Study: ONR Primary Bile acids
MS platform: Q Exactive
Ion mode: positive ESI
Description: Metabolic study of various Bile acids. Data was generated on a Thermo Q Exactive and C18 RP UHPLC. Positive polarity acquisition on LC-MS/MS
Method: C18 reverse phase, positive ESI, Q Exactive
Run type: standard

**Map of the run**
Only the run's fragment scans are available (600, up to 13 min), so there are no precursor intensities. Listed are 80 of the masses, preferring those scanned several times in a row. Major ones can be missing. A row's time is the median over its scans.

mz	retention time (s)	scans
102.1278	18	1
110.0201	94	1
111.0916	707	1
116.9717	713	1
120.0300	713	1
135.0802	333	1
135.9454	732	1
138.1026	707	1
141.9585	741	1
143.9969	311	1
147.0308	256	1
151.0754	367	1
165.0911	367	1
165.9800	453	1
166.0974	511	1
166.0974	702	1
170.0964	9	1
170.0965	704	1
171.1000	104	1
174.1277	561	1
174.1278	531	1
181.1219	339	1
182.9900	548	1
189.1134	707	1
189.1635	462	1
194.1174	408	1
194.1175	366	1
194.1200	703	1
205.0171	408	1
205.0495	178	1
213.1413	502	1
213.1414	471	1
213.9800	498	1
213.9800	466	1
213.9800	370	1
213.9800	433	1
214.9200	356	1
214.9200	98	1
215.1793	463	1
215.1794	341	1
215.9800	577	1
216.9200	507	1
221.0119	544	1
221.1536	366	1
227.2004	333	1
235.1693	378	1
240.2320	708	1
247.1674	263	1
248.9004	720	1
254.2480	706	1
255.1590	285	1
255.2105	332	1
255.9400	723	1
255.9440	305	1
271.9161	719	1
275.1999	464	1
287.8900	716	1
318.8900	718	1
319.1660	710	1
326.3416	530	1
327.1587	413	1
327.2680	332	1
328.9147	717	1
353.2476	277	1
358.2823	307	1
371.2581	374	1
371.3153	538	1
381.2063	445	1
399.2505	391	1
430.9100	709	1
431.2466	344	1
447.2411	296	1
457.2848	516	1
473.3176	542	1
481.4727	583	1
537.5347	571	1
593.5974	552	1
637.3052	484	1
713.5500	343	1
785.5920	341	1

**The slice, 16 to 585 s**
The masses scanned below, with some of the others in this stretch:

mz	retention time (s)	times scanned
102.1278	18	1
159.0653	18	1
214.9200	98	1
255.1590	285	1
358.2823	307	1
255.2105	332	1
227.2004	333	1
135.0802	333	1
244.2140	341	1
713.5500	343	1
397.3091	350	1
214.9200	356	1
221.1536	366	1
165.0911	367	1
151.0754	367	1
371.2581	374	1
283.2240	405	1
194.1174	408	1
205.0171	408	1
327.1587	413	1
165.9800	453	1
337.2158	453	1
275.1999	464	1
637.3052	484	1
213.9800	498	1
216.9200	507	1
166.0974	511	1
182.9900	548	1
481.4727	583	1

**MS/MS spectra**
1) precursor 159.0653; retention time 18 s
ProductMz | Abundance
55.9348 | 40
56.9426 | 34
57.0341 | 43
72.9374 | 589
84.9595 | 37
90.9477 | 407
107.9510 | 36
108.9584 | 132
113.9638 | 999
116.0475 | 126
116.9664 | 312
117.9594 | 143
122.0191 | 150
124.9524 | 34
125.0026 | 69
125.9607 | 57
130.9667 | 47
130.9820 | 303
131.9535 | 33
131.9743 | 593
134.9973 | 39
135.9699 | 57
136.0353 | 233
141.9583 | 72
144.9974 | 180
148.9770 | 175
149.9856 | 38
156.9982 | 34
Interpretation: Tentative composition C7H11O4+. The call may need more than this one scan. Much of the strong signal is not assigned to this ion.

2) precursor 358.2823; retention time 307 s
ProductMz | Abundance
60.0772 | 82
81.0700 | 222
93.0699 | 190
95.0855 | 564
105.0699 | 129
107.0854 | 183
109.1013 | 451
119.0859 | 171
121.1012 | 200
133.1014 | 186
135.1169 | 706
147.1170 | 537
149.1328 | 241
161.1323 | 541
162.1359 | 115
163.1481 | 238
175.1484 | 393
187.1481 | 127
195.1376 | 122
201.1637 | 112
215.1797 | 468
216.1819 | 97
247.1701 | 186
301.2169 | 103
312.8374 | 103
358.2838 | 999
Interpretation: No confident formula. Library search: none.

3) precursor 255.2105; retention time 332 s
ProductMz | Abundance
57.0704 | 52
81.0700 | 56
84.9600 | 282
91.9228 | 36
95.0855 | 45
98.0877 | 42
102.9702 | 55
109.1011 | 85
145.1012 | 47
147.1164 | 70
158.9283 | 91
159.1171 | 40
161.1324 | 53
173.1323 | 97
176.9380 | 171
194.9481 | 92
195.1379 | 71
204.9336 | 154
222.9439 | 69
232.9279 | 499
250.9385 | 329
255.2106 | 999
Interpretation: Tentative composition C19H27+. The call may need more than this one scan. Much of the strong signal is not assigned to this ion.

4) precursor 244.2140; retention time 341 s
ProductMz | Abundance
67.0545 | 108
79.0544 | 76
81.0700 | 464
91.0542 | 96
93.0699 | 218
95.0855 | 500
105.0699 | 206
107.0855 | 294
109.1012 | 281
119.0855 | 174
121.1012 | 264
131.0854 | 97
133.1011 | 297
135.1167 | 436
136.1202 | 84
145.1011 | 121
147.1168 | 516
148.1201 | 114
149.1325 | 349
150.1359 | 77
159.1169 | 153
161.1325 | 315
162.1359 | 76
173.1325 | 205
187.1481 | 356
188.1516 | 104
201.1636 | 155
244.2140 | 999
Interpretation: The ion is C18H27+. What was isolated is the M+1 isotope of that ion.

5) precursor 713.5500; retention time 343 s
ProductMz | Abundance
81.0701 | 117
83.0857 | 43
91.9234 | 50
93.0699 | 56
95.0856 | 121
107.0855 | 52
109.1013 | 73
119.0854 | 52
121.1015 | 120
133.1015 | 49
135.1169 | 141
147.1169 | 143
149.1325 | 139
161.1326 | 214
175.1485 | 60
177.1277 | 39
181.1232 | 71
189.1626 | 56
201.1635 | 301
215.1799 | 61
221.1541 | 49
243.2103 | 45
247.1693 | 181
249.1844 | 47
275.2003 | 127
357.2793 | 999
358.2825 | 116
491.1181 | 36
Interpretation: The ion at 357.2793 would be the monomer if this is a proton-bound dimer. Formula candidates: C48H73O4+ 0.63. The first would be C48H72O4 as [M+H]+. If C48H73O4+: assigned ions: 357.2793 C24H37O2+, 275.2003 C18H27O2+, 249.1844 C16H25O2+, 247.1693 C16H23O2+, 243.2103 C18H27+, 221.1541 C14H21O2+, 215.1799 C16H23+, 201.1635 C15H21+, 181.1232 C11H17O2+, 175.1485 C13H19+, 161.1326 C12H17+, 149.1325 C11H17+, 147.1169 C11H15+, 135.1169 C10H15+, 133.1015 C10H13+, 121.1015 C9H13+, 119.0854 C9H11+, 109.1013 C8H13+, 107.0855 C8H11+, 95.0856 C7H11+, 93.0699 C7H9+, 83.0857 C6H11+, 81.0701 C6H9+. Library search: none.

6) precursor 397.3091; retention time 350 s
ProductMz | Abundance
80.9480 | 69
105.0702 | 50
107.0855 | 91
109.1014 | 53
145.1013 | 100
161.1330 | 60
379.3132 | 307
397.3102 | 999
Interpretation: Tentative composition C27H41O2+. This ion alone may not settle the call.

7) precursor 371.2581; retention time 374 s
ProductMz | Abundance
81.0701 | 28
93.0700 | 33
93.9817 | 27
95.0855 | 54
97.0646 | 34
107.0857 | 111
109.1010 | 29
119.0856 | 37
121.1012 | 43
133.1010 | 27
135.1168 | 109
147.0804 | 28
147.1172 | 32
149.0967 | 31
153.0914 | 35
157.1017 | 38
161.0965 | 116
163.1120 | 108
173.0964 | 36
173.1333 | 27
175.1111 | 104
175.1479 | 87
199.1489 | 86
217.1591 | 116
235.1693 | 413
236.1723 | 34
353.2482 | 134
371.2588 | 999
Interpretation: Likely 3-oxochola-4,6-dien-24-oate, CC(CCC(=O)O)C1CCC2C3C=CC4=CC(=O)CCC4(C)C3CCC12C (C24H34O3, [M+H]+). Class: Steroids and steroid derivatives.
Structure candidates for C24H34O3 [M+H]+, most likely first:
  3-oxochola-4,6-dien-24-oate, CC(CCC(=O)O)C1CCC2C3C=CC4=CC(=O)CCC4(C)C3CCC12C, p=84%
  C=CCC1CC2=CC(=O)CCC2(C)C2CCC3(C)C(CC(=O)O)CCC3C12, p=3%
  other, p=13%
Fragment ions:
  m/z 81.0701 C6H9+
  m/z 93.0700 C7H9+
  m/z 95.0855 C7H11+
  m/z 97.0646 C6H9O+
  m/z 107.0857 C8H11+
  m/z 109.1010 C8H13+
  m/z 119.0856 C9H11+
  m/z 121.1012 C9H13+
  m/z 133.1010 C10H13+
  m/z 135.1168 C10H15+
  m/z 147.0804 C10H11O+
  m/z 147.1172 C11H15+
  m/z 149.0967 C10H13O+
  m/z 153.0914 C9H13O2+
  m/z 157.1017 C12H13+
  m/z 161.0965 C11H13O+
  m/z 163.1120 C11H15O+
  m/z 173.0964 C12H13O+ loss of C12H22O2
  m/z 173.1333 C13H17+ loss of C11H18O3
  m/z 175.1111 C12H15O+ loss of C12H20O2
  m/z 175.1479 C13H19+ loss of C11H16O3
  m/z 199.1489 C15H19+ loss of C9H16O3
  m/z 217.1591 C15H21O+ loss of C9H14O2
  m/z 235.1693 C15H23O2+ loss of C9H12O
  m/z 353.2482 C24H33O2+ loss of H2O
  m/z 371.2588 C24H35O3+ (precursor)

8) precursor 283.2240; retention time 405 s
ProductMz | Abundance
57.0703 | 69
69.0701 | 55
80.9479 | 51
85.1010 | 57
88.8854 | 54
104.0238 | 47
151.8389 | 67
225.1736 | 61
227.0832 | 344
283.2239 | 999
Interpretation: No confident formula. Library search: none.

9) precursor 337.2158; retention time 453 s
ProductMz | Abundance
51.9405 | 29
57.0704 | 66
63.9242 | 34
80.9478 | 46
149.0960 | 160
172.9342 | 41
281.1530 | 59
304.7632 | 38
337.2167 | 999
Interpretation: Neutral losses: C4H8 to 281.1530. Formula candidates: C23H29O2+ 0.71. If C23H29O2+: fragment formulas: 281.1530 C19H21O2+, 149.0960 C10H13O+, 57.0704 C4H9+. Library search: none.

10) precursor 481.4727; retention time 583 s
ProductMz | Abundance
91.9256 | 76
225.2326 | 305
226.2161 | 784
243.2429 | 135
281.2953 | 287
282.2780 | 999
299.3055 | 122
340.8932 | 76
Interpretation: C30H61N2O2+; most likely C30H60N2O2 as [M+H]+. No structure assigned.
Structure candidates for C30H60N2O2 [M+H]+, most likely first:
  CCCCCCCCCCCCCCCC(=O)NCCNC(=O)CCCCCCCCCCC (in silico), p=18%
  other, p=82%
Fragment ions:
  m/z 225.2326 C14H29N2+
  m/z 226.2161 C14H28NO+
  m/z 243.2429 C14H31N2O+
  m/z 281.2953 C18H37N2+
  m/z 299.3055 C18H39N2O+ loss of C12H22O

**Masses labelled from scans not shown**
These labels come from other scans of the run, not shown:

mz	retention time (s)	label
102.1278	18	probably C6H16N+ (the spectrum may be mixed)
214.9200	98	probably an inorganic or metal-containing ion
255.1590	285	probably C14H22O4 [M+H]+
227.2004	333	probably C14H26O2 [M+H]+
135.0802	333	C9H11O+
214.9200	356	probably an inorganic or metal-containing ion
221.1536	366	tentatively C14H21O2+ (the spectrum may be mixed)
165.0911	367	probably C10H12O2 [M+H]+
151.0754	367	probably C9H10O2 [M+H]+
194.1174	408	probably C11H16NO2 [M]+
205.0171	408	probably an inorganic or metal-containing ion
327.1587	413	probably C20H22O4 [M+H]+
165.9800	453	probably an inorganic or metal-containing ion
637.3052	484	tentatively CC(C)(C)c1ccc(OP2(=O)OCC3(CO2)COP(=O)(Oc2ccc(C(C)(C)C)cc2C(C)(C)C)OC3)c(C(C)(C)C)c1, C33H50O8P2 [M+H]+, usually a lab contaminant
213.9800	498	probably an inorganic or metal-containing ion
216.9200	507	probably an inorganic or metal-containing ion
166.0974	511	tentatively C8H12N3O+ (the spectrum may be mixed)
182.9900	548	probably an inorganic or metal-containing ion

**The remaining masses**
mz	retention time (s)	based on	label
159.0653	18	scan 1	tentatively C7H11O4+ (the spectrum may be mixed)
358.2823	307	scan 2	no label
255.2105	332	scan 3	tentatively C19H27+ (the spectrum may be mixed)
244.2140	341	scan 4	perhaps an isotope peak of C18H27+
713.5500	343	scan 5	no label
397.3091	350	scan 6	tentatively C27H41O2+
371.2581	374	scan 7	likely 3-oxochola-4,6-dien-24-oate, C24H34O3 [M+H]+
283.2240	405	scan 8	no label
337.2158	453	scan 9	no label
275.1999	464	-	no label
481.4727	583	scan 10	probably C30H60N2O2 [M+H]+